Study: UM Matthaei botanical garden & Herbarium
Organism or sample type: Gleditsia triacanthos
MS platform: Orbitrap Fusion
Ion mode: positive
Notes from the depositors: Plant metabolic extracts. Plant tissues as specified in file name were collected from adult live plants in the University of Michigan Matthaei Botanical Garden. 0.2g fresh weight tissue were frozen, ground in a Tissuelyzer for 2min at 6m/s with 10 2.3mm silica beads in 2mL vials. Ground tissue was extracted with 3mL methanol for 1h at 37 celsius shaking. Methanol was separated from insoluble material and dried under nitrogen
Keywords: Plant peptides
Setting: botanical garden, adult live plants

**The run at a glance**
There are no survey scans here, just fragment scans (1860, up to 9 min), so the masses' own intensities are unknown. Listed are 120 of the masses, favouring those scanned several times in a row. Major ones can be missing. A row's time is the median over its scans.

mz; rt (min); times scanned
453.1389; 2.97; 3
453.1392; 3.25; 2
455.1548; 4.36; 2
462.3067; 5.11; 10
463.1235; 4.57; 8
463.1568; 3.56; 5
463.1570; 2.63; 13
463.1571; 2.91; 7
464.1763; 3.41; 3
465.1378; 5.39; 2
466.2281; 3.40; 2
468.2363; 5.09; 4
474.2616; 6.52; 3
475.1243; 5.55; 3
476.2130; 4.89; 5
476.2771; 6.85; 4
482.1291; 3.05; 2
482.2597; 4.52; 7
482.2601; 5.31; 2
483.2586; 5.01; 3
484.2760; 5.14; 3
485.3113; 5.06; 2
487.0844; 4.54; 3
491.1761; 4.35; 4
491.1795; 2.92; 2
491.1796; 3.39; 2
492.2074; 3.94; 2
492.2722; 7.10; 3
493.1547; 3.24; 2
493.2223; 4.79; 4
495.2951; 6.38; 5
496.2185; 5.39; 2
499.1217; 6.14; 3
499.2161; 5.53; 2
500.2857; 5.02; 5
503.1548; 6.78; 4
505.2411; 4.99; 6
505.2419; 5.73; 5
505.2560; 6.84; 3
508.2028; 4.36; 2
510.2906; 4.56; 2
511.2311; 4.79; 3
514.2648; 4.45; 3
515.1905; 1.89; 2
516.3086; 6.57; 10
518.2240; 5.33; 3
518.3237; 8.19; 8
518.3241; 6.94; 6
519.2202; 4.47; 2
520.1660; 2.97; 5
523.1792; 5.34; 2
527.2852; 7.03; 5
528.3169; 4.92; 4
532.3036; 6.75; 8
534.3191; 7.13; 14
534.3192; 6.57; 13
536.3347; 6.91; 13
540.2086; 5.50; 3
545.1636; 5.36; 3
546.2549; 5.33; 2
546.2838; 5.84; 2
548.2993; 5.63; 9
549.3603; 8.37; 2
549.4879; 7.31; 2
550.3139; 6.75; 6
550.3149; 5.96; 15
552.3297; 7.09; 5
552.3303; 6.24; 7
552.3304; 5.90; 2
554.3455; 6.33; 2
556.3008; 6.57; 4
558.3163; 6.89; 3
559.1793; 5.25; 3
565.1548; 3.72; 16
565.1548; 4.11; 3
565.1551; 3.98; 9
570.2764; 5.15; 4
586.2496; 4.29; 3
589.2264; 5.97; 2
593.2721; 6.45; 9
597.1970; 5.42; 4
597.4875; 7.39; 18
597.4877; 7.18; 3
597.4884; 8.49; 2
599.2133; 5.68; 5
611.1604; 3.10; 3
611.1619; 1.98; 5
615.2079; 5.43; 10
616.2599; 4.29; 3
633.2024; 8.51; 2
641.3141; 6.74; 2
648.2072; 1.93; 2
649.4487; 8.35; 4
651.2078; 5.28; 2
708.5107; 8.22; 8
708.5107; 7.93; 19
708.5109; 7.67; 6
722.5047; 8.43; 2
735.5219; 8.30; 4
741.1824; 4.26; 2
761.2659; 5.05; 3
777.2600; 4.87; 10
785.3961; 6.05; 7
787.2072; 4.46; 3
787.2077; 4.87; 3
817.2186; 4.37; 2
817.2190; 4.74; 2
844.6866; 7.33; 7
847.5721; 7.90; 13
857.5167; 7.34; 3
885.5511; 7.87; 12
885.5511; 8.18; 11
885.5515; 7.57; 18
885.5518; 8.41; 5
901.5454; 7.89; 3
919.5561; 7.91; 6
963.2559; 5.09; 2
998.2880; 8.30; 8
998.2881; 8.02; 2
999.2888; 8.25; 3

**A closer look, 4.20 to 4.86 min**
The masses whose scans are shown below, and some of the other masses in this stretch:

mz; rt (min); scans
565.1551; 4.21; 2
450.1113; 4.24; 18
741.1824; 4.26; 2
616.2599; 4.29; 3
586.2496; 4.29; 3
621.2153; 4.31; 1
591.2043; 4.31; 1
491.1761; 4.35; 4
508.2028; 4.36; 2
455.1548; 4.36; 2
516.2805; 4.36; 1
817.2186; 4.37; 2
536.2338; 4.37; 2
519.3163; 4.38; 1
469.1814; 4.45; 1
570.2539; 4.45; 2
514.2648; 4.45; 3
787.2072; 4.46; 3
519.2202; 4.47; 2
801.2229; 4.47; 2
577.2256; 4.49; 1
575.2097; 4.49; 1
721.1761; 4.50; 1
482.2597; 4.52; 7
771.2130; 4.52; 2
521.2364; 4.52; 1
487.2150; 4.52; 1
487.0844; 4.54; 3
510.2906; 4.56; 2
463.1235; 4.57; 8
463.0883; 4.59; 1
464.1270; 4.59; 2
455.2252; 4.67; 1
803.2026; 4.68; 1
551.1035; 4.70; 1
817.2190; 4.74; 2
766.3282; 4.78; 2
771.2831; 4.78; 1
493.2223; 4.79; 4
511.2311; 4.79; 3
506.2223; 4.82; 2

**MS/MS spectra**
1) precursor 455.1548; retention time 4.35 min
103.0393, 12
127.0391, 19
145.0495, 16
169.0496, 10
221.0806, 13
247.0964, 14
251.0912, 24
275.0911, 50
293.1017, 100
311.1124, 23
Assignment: Composition C21H27O11+; not identified further.
Peaks:
- 311.1124: C15H19O7+
- 293.1017: C15H17O6+
- 275.0911: C15H15O5+
- 251.0912: C13H15O5+
- 247.0964: C14H15O4+
- 221.0806: C12H13O4+
- 169.0496: C8H9O4+
- 145.0495: C6H9O4+
- 127.0391: C6H7O3+
- 103.0393: C4H7O3+

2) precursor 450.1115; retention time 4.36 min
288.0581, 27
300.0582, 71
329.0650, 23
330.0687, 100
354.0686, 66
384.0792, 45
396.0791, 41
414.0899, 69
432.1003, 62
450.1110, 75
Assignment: Neutral losses: H2O to 432.1003, 2 H2O to 414.0899, 3 H2O to 396.0791, C6H10O5 to 288.0581. Formula candidates: C23H20N3O5S+ 0.12.

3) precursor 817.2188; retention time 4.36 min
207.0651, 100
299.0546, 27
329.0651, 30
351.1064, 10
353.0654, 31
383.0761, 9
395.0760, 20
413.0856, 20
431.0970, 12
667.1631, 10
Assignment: Tentatively 7-O-(6-sinapoylglucosyl)isoorientin, COc1cc(C=CC(=O)OCC2OC(Oc3cc4oc(-c5ccc(O)c(O)c5)cc(=O)c4c(O)c3C3OC(CO)C(O)C(O)C3O)C(O)C(O)C2O)cc(OC)c1O or a related isomer (C38H40O20, [M+H]+). Class: Flavonoids.
Peaks:
- 431.0970: C21H19O10+
- 413.0856: C21H17O9+
- 395.0760: C21H15O8+
- 383.0761: C20H15O8+
- 353.0654: C19H13O7+
- 351.1064: C17H19O8+
- 329.0651: C17H13O7+
- 299.0546: C16H11O6+
- 207.0651: C11H11O4+
Structure candidates for C38H40O20 [M+H]+, most likely first:
- 27% 7-O-(6-sinapoylglucosyl)isoorientin, COc1cc(C=CC(=O)OCC2OC(Oc3cc4oc(-c5ccc(O)c(O)c5)cc(=O)c4c(O)c3C3OC(CO)C(O)C(O)C3O)C(O)C(O)C2O)cc(OC)c1O
- 73% other

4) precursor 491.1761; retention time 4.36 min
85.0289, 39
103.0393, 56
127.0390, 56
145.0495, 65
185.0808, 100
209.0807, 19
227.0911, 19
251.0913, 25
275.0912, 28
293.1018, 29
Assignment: Composition C21H31O13+; not identified further. Class: Saccharolipids.
Peaks:
- 293.1018: C15H17O6+
- 251.0913: C13H15O5+
- 227.0911: C11H15O5+
- 209.0807: C11H13O4+
- 185.0808: C9H13O4+
- 145.0495: C6H9O4+
- 127.0390: C6H7O3+
- 103.0393: C4H7O3+
- 85.0289: C4H5O2+

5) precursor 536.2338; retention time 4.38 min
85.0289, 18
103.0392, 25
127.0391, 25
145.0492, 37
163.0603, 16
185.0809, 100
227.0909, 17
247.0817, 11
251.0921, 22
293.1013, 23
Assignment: Ion C23H38NO13+, likely [M+NH4]+ of C23H34O13; structure open.
Peaks:
- 293.1013: C15H17O6+
- 251.0921: C13H15O5+
- 247.0817: C10H15O7+
- 227.0909: C11H15O5+
- 185.0809: C9H13O4+
- 163.0603: C6H11O5+
- 145.0492: C6H9O4+
- 127.0391: C6H7O3+
- 103.0392: C4H7O3+
- 85.0289: C4H5O2+

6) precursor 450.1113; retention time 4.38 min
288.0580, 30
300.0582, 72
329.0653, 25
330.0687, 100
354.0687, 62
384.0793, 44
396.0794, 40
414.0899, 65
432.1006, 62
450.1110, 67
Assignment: Neutral losses: H2O to 432.1006, 2 H2O to 414.0899, 3 H2O to 396.0794, C6H10O5 to 288.0580. Formula candidates: C23H20N3O5S+ 0.09.

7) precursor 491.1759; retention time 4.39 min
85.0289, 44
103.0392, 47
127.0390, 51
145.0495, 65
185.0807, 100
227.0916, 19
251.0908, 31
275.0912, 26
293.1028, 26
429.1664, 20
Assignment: Ion C21H31O13+, likely [M+H]+ of C21H30O13; structure open. Class: Saccharolipids.
Peaks:
- 293.1028: C15H17O6+
- 251.0908: C13H15O5+
- 227.0916: C11H15O5+
- 185.0807: C9H13O4+
- 145.0495: C6H9O4+
- 127.0390: C6H7O3+
- 103.0392: C4H7O3+
- 85.0289: C4H5O2+
Structure candidates for C21H30O13 [M+H]+, most likely first:
- 21% COc1cc(OC2OC(COC(=O)CC(C)(O)CC(=O)O)C(O)C(O)C2O)cc(OC)c1OC (in silico)
- 79% other

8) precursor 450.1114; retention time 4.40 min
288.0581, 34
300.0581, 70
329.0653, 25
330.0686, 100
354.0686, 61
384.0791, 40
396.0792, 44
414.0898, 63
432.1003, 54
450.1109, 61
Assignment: Neutral losses: H2O to 432.1003, 2 H2O to 414.0898, 3 H2O to 396.0792, C6H10O5 to 288.0581. Formula candidates: C23H20N3O5S+ 0.31.

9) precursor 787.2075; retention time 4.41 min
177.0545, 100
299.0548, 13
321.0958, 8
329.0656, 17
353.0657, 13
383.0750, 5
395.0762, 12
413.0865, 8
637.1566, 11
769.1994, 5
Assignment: [M+H]+ of C37H38O19: COc1cc(C=CC(=O)OCC2OC(OC3C(c4c(O)cc5oc(-c6ccc(O)c(O)c6)cc(=O)c5c4O)OC(CO)C(O)C3O)C(O)C(O)C2O)ccc1O, or an isomer much like it. Class: Flavonoids.
Peaks:
- 769.1994: C37H37O18+ (loss of H2O)
- 637.1566: C32H29O14+
- 413.0865: C21H17O9+
- 395.0762: C21H15O8+
- 383.0750: C20H15O8+
- 353.0657: C19H13O7+
- 329.0656: C17H13O7+
- 299.0548: C16H11O6+
- 177.0545: C10H9O3+
Structure candidates for C37H38O19 [M+H]+, most likely first:
- 19% COc1cc(C=CC(=O)OCC2OC(OC3C(c4c(O)cc5oc(-c6ccc(O)c(O)c6)cc(=O)c5c4O)OC(CO)C(O)C3O)C(O)C(O)C2O)ccc1O
- 8% 7-O-(6-feruoylglucosyl)isoorientin, COc1cc(C=CC(=O)OCC2OC(Oc3cc4oc(-c5ccc(O)c(O)c5)cc(=O)c4c(O)c3C3OC(CO)C(O)C(O)C3O)C(O)C(O)C2O)ccc1O
- 73% other

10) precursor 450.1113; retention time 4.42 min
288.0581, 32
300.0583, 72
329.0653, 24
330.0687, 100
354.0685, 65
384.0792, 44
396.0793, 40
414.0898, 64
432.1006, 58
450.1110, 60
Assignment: Neutral losses: H2O to 432.1006, 2 H2O to 414.0898, 3 H2O to 396.0793, C6H10O5 to 288.0581. Formula candidates: C23H20N3O5S+ 0.28.

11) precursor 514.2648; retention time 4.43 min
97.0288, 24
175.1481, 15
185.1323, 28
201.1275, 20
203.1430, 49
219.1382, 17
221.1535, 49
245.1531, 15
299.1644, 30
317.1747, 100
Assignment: Ion C25H40NO10+, likely [M+NH4]+ of C25H36O10; structure open.
Peaks:
- 317.1747: C19H25O4+
- 245.1531: C16H21O2+
- 221.1535: C14H21O2+
- 219.1382: C14H19O2+
- 203.1430: C14H19O+
- 201.1275: C14H17O+
- 185.1323: C14H17+
- 175.1481: C13H19+
- 97.0288: C5H5O2+

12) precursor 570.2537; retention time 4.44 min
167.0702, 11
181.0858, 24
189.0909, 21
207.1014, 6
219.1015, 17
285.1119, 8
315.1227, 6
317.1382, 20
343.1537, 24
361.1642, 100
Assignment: Tentatively COc1cc(C2Oc3c(OC)cc(CCCO)cc3C2COC2OC(CO)C(O)C(O)C2O)cc(OC)c1O or a related isomer (C27H36O12, [M+NH4]+). Class: 2-arylbenzofuran flavonoids.
Peaks:
- 361.1642: C20H25O6+
- 343.1537: C20H23O5+
- 317.1382: C18H21O5+
- 315.1227: C18H19O5+
- 285.1119: C17H17O4+
- 219.1015: C13H15O3+
- 207.1014: C12H15O3+
- 189.0909: C12H13O2+
- 181.0858: C10H13O3+
- 167.0702: C9H11O3+

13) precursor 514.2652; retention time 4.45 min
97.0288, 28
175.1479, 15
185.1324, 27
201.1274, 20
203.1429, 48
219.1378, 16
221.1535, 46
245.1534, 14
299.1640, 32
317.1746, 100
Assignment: Ion C25H40NO10+, likely [M+NH4]+ of C25H36O10; structure open.
Peaks:
- 317.1746: C19H25O4+
- 245.1534: C16H21O2+
- 221.1535: C14H21O2+
- 219.1378: C14H19O2+
- 203.1429: C14H19O+
- 201.1274: C14H17O+
- 185.1324: C14H17+
- 175.1479: C13H19+
- 97.0288: C5H5O2+

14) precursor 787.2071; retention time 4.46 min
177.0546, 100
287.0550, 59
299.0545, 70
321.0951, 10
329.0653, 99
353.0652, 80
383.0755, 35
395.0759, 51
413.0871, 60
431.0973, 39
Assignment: [M+H]+ of C37H38O19: COc1cc(C=CC(=O)OCC2OC(OC3C(c4c(O)cc5oc(-c6ccc(O)c(O)c6)cc(=O)c5c4O)OC(CO)C(O)C3O)C(O)C(O)C2O)ccc1O, or an isomer much like it. Class: Flavonoids.
Peaks:
- 431.0973: C21H19O10+
- 413.0871: C21H17O9+
- 395.0759: C21H15O8+
- 383.0755: C20H15O8+
- 353.0652: C19H13O7+
- 329.0653: C17H13O7+
- 299.0545: C16H11O6+
- 287.0550: C15H11O6+
- 177.0546: C10H9O3+
Structure candidates for C37H38O19 [M+H]+, most likely first:
- 19% COc1cc(C=CC(=O)OCC2OC(OC3C(c4c(O)cc5oc(-c6ccc(O)c(O)c6)cc(=O)c5c4O)OC(CO)C(O)C3O)C(O)C(O)C2O)ccc1O
- 8% 7-O-(6-feruoylglucosyl)isoorientin, COc1cc(C=CC(=O)OCC2OC(Oc3cc4oc(-c5ccc(O)c(O)c5)cc(=O)c4c(O)c3C3OC(CO)C(O)C(O)C3O)C(O)C(O)C2O)ccc1O
- 73% other

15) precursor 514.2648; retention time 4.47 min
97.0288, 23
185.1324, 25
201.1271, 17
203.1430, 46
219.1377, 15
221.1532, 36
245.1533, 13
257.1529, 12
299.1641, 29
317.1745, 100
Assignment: Ion C25H40NO10+, likely [M+NH4]+ of C25H36O10; structure open.
Peaks:
- 317.1745: C19H25O4+
- 257.1529: C17H21O2+
- 245.1533: C16H21O2+
- 221.1532: C14H21O2+
- 219.1377: C14H19O2+
- 203.1430: C14H19O+
- 201.1271: C14H17O+
- 185.1324: C14H17+
- 97.0288: C5H5O2+

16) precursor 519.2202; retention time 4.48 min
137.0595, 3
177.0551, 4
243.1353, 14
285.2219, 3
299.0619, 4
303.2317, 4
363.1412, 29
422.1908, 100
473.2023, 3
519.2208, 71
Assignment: Appears at about the same time as scan 11, and together they fit one molecule, C25H36O10, as [M+NH4]+ there and [M+Na]+ here. Going by this scan only: Tentative composition C27H35O10+. This scan alone may not settle the call.

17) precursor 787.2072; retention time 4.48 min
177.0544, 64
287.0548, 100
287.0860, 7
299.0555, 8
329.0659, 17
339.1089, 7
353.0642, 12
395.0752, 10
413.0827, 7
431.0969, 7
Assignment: Ion C37H39O19+, likely [M+H]+ of C37H38O19; structure open. Class: Flavonoids.
Peaks:
- 431.0969: C21H19O10+
- 395.0752: C21H15O8+
- 339.1089: C16H19O8+
- 329.0659: C17H13O7+
- 299.0555: C16H11O6+
- 287.0548: C15H11O6+
- 177.0544: C10H9O3+
Structure candidates for C37H38O19 [M+H]+, most likely first:
- 9% COc1cc(C=CC(=O)OCC2OC(OC3C(Oc4c(-c5ccc(O)cc5)oc5cc(O)cc(O)c5c4=O)OC(CO)C(O)C3O)C(O)C(O)C2O)ccc1O
- 5% COc1cc(C=CC(=O)OCC2OC(Oc3c(-c4ccc(O)cc4)oc4cc(OC5OC(CO)C(O)C(O)C5O)cc(O)c4c3=O)C(O)C(O)C2O)ccc1O
- 5% COc1cc(C=CC(=O)OC2C(Oc3cc(O)c4c(=O)c(OC5OC(CO)C(O)C(O)C5O)c(-c5ccc(O)cc5)oc4c3)OC(CO)C(O)C2O)ccc1O
- 4% Allivictoside F, COc1cc(C=CC(=O)OC2C(Oc3c(-c4ccc(O)cc4)oc4cc(OC5OC(CO)C(O)C(O)C5O)cc(O)c4c3=O)OC(CO)C(O)C2O)ccc1O
- 77% other

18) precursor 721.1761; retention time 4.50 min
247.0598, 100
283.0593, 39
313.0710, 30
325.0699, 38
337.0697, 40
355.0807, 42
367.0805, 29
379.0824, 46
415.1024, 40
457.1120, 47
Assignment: Ion C36H33O16+, likely [M+H]+ of C36H32O16; structure open.
Peaks:
- 457.1120: C23H21O10+
- 415.1024: C21H19O9+
- 379.0824: C21H15O7+
- 367.0805: C20H15O7+
- 355.0807: C19H15O7+
- 337.0697: C19H13O6+
- 325.0699: C18H13O6+
- 313.0710: C17H13O6+
- 283.0593: C16H11O5+
- 247.0598: C13H11O5+

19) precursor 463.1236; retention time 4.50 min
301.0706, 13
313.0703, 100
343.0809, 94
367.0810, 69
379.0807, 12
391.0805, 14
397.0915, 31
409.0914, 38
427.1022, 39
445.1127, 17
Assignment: Composition C22H23O11+; not identified further. Class: Flavonoids.
Peaks:
- 445.1127: C22H21O10+ (loss of H2O)
- 427.1022: C22H19O9+ (loss of 2 H2O)
- 409.0914: C22H17O8+ (loss of 3 H2O)
- 397.0915: C21H17O8+
- 391.0805: C22H15O7+
- 379.0807: C21H15O7+
- 367.0810: C20H15O7+
- 343.0809: C18H15O7+
- 313.0703: C17H13O6+
- 301.0706: C16H13O6+

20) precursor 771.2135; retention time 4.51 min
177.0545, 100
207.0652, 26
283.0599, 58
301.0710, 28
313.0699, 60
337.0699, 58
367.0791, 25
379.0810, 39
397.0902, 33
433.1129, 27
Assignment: Composition C37H39O18+; not identified further. Class: Flavonoids.
Peaks:
- 433.1129: C21H21O10+
- 379.0810: C21H15O7+
- 337.0699: C19H13O6+
- 313.0699: C17H13O6+
- 301.0710: C16H13O6+
- 283.0599: C16H11O5+
- 207.0652: C11H11O4+
- 177.0545: C10H9O3+

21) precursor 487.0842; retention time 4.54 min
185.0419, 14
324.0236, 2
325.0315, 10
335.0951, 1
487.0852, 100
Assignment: Tentatively Hyperoside, O=c1c(OC2OC(CO)C(O)C(O)C2O)c(-c2ccc(O)c(O)c2)oc2cc(O)cc(O)c12 or a related isomer (C21H20O12, [M+Na]+). Class: Flavonoids.
Peaks:
- 487.0852: C21H20NaO12+ precursor
- 325.0315: C15H10NaO7+
- 324.0236: C15H9NaO7+•
- 185.0419: C6H10NaO5+

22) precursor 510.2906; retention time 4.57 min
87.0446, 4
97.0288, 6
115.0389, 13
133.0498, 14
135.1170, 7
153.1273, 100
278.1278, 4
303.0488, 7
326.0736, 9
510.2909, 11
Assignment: Tentative composition C23H44NO11+.
Peaks:
- 510.2909: C23H44NO11+ precursor
- 326.0736: C10H16NO11+
- 153.1273: C10H17O+
- 135.1170: C10H15+
- 133.0498: C5H9O4+
- 115.0389: C5H7O3+
- 97.0288: C5H5O2+

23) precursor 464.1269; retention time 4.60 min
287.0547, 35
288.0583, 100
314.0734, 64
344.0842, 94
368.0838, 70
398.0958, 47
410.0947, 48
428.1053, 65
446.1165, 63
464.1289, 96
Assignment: Composition C22H23O11+; not identified further. What was isolated is the M+1 isotope of that ion.

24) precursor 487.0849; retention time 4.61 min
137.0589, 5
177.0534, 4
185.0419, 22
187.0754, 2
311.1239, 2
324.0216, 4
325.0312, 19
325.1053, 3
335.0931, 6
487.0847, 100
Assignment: Tentatively Hyperoside, O=c1c(OC2OC(CO)C(O)C(O)C2O)c(-c2ccc(O)c(O)c2)oc2cc(O)cc(O)c12 or a related isomer (C21H20O12, [M+Na]+). Class: Flavonoids.
Peaks:
- 487.0847: C21H20NaO12+ precursor
- 335.0931: C20H15O5+
- 325.1053: C17H18NaO5+
- 325.0312: C15H10NaO7+
- 187.0754: C12H11O2+
- 185.0419: C6H10NaO5+
- 177.0534: C8H10NaO3+

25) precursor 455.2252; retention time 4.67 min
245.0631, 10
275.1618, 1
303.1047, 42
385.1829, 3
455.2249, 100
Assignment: Ion C21H36NaO9+, likely [M+Na]+ of C21H36O9; structure open.
Peaks:
- 455.2249: C21H36NaO9+ precursor
- 385.1829: C17H30NaO8+ (loss of C4H6O)
- 303.1047: C11H20NaO8+
- 245.0631: C8H14NaO7+

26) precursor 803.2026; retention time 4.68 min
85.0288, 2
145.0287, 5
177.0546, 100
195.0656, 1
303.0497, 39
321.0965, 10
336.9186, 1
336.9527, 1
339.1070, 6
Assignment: Composition C37H39O20+; not identified further. Class: Flavonoids.
Peaks:
- 339.1070: C16H19O8+
- 321.0965: C16H17O7+
- 303.0497: C15H11O7+
- 177.0546: C10H9O3+
- 145.0287: C9H5O2+

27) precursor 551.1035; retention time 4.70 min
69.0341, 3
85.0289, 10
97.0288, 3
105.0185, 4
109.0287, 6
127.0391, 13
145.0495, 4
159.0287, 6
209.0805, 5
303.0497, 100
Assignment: Putatively Quercetin 3-O-malonylglucoside (C24H22O15, [M+H]+): O=C(O)CC(=O)OCC1OC(Oc2c(-c3ccc(O)c(O)c3)oc3cc(O)cc(O)c3c2=O)C(O)C(O)C1O Regioisomers cannot be ruled out by MS2. (Flavonoids).
Peaks:
- 303.0497: C15H11O7+
- 159.0287: C6H7O5+
- 145.0495: C6H9O4+
- 127.0391: C6H7O3+
- 109.0287: C6H5O2+
- 105.0185: C3H5O4+
- 97.0288: C5H5O2+
- 85.0289: C4H5O2+
- 69.0341: C4H5O+

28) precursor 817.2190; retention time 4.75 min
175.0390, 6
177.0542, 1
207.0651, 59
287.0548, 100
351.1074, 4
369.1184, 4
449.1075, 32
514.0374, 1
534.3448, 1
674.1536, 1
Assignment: Tentatively COc1cc(C=CC(=O)OCC2OC(Oc3cc(O)c4c(=O)c(OC5OC(CO)C(O)C(O)C5O)c(-c5ccc(O)cc5)oc4c3)C(O)C(O)C2O)cc(OC)c1O or a related isomer (C38H40O20, [M+H]+). Class: Flavonoids.
Peaks:
- 449.1075: C21H21O11+
- 351.1074: C17H19O8+
- 287.0548: C15H11O6+
- 207.0651: C11H11O4+
- 175.0390: C10H7O3+
Structure candidates for C38H40O20 [M+H]+, most likely first:
- 24% COc1cc(C=CC(=O)OCC2OC(Oc3cc(O)c4c(=O)c(OC5OC(CO)C(O)C(O)C5O)c(-c5ccc(O)cc5)oc4c3)C(O)C(O)C2O)cc(OC)c1O
- 13% COc1cc(C=CC(=O)OCC2OC(Oc3ccc(-c4oc5cc(O)cc(O)c5c(=O)c4OC4OC(CO)C(O)C(O)C4O)cc3)C(O)C(O)C2O)cc(OC)c1O
- 10% COc1cc(C=CC(=O)OC2C(COC3OC(CO)C(O)C(O)C3O)OC(Oc3cc4c(O)cc(=O)cc-4oc3-c3ccc(O)c(O)c3)C(O)C2O)cc(OC)c1O
- 9% COc1cc(C=CC(=O)OCC2OC(Oc3c(-c4ccc(O)cc4)oc4cc(OC5OC(CO)C(O)C(O)C5O)cc(O)c4c3=O)C(O)C(O)C2O)cc(OC)c1O
- 5% COc1cc(C=CC(=O)OC2C(Oc3c(-c4ccc(OC5OC(CO)C(O)C(O)C5O)cc4)oc4cc(O)cc(O)c4c3=O)OC(CO)C(O)C2O)cc(OC)c1O
- 39% other

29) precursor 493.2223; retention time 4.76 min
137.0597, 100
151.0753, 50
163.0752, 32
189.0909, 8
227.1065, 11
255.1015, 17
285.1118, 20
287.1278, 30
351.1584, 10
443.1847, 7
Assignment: Tentative composition C29H33O7+.
Peaks:
- 443.1847: C28H27O5+
- 351.1584: C22H23O4+
- 287.1278: C17H19O4+
- 285.1118: C17H17O4+
- 255.1015: C16H15O3+
- 227.1065: C15H15O2+
- 189.0909: C12H13O2+
- 163.0752: C10H11O2+
- 151.0753: C9H11O2+
- 137.0597: C8H9O2+

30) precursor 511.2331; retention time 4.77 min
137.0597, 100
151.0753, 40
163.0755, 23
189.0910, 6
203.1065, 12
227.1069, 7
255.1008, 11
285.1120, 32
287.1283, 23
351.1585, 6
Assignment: Tentative composition C29H35O8+.
Peaks:
- 351.1585: C22H23O4+
- 287.1283: C17H19O4+
- 285.1120: C17H17O4+
- 255.1008: C16H15O3+
- 227.1069: C15H15O2+
- 203.1065: C13H15O2+
- 189.0910: C12H13O2+
- 163.0755: C10H11O2+
- 151.0753: C9H11O2+
- 137.0597: C8H9O2+

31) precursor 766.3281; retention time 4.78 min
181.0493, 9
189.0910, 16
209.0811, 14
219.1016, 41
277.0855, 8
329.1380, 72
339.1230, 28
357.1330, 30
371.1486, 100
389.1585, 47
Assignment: Ion C37H52NO16+, likely [M+NH4]+ of C37H48O16; structure open.
Peaks:
- 389.1585: C21H25O7+
- 371.1486: C21H23O6+
- 357.1330: C20H21O6+
- 339.1230: C20H19O5+
- 329.1380: C19H21O5+
- 277.0855: C18H13O3+
- 219.1016: C13H15O3+
- 209.0811: C11H13O4+
- 189.0910: C12H13O2+
- 181.0493: C9H9O4+

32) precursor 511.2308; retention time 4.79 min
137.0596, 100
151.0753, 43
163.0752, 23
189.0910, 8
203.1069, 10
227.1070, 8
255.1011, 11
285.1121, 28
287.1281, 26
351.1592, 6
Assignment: Tentative composition C29H35O8+.
Peaks:
- 351.1592: C22H23O4+
- 287.1281: C17H19O4+
- 285.1121: C17H17O4+
- 255.1011: C16H15O3+
- 227.1070: C15H15O2+
- 203.1069: C13H15O2+
- 189.0910: C12H13O2+
- 163.0752: C10H11O2+
- 151.0753: C9H11O2+
- 137.0596: C8H9O2+

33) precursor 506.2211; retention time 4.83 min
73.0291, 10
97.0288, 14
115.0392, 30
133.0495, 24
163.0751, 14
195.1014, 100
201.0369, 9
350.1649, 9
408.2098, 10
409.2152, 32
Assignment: Ion C22H36NO12+, likely [M+NH4]+ of C22H32O12; structure open. Class: Organooxygen compounds.
Peaks:
- 195.1014: C11H15O3+
- 163.0751: C10H11O2+
- 133.0495: C5H9O4+
- 115.0392: C5H7O3+
- 97.0288: C5H5O2+
- 73.0291: C3H5O2+
Structure candidates for C22H32O12 [M+NH4]+, most likely first:
- 19% C=CCc1cc(OC)c(OC2OC(COC3OCC(O)(CO)C3O)C(O)C(O)C2O)c(OC)c1 (in silico)
- 81% other

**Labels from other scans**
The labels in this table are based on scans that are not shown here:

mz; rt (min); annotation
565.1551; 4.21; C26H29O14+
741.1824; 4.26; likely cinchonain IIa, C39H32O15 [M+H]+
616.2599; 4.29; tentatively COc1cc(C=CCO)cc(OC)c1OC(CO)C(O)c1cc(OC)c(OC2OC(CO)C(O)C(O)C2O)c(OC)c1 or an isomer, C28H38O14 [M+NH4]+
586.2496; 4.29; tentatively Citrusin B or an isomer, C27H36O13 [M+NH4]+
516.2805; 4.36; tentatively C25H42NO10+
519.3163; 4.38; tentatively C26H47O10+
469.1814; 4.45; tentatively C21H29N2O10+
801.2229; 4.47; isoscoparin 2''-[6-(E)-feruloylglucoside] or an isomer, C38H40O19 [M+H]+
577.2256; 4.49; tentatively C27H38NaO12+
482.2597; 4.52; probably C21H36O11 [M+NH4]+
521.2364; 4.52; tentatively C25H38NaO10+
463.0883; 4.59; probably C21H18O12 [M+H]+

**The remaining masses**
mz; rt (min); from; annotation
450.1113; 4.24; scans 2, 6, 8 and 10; unknown
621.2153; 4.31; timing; probably [M+Na]+ of the molecule that gives 616.2599 (C28H38O14)
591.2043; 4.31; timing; probably [M+Na]+ of the molecule that gives 586.2496 (tentatively Citrusin B or an isomer)
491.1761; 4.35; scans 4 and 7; probably C21H30O13 [M+H]+
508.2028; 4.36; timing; probably [M+NH4]+ of the molecule that gives 491.1761 (C21H30O13)
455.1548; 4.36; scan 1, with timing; probably [M+H-2H2O]+ of the molecule that gives 491.1761 (C21H30O13)
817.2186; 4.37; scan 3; tentatively 7-O-(6-sinapoylglucosyl)isoorientin or an isomer, C38H40O20 [M+H]+
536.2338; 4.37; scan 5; probably C23H34O13 [M+NH4]+
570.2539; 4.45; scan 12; tentatively COc1cc(C2Oc3c(OC)cc(CCCO)cc3C2COC2OC(CO)C(O)C(O)C2O)cc(OC)c1O or an isomer, C27H36O12 [M+NH4]+
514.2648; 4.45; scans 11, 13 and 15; probably C25H36O10 [M+NH4]+
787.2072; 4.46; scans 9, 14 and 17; COc1cc(C=CC(=O)OCC2OC(OC3C(c4c(O)cc5oc(-c6ccc(O)c(O)c6)cc(=O)c5c4O)OC(CO)C(O)C3O)C(O)C(O)C2O)ccc1O or an isomer, C37H38O19 [M+H]+
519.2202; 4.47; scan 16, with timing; tentatively C27H35O10+, though it may just be [M+Na]+ of the molecule that gives 514.2648 (C25H36O10)
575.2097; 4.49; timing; probably [M+Na]+ of the molecule that gives 570.2539 (C27H36O12)
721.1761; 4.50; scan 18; probably C36H32O16 [M+H]+
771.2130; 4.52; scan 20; C37H39O18+
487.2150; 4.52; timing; probably [M+Na]+ of the molecule that gives 482.2597 (C21H36O11)
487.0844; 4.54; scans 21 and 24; tentatively Hyperoside or an isomer, C21H20O12 [M+Na]+
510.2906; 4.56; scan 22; tentatively C23H44NO11+
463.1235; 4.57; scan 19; C22H23O11+
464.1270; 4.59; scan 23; perhaps an isotope peak of C22H23O11+
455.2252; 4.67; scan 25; probably C21H36O9 [M+Na]+
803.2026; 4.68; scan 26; C37H39O20+
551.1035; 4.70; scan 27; putatively Quercetin 3-O-malonylglucoside or an isomer, C24H22O15 [M+H]+
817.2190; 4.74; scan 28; tentatively COc1cc(C=CC(=O)OCC2OC(Oc3cc(O)c4c(=O)c(OC5OC(CO)C(O)C(O)C5O)c(-c5ccc(O)cc5)oc4c3)C(O)C(O)C2O)cc(OC)c1O or an isomer, C38H40O20 [M+H]+
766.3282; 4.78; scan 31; probably C37H48O16 [M+NH4]+
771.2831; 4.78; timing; probably [M+Na]+ of the molecule that gives 766.3282 (C37H48O16)
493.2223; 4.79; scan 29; tentatively C29H33O7+
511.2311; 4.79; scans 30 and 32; tentatively C29H35O8+
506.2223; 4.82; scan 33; probably C22H32O12 [M+NH4]+

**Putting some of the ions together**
- At 4.29 min, 2 masses probably come from one molecule, tentatively COc1cc(C=CCO)cc(OC)c1OC(CO)C(O)c1cc(OC)c(OC2OC(CO)C(O)C(O)C2O)c(OC)c1 or an isomer (C28H38O14): 616.2599 [M+NH4]+ and 621.2153 [M+Na]+.
- At 4.29 min, 2 masses probably come from one molecule, tentatively Citrusin B or an isomer (C27H36O13): 586.2496 [M+NH4]+ and 591.2043 [M+Na]+.
- At 4.35 min, 3 masses probably come from one molecule, C21H30O13: 491.1761 [M+H]+, 508.2028 [M+NH4]+ and 455.1548 [M+H-2H2O]+.
- At 4.45 min, 2 masses probably come from one molecule, tentatively COc1cc(C2Oc3c(OC)cc(CCCO)cc3C2COC2OC(CO)C(O)C(O)C2O)cc(OC)c1O or an isomer (C27H36O12): 570.2539 [M+NH4]+ and 575.2097 [M+Na]+.
- At 4.52 min, 2 masses probably come from one molecule, C21H36O11: 482.2597 [M+NH4]+ and 487.2150 [M+Na]+.
- At 4.78 min, 2 masses probably come from one molecule, C37H48O16: 766.3282 [M+NH4]+ and 771.2831 [M+Na]+.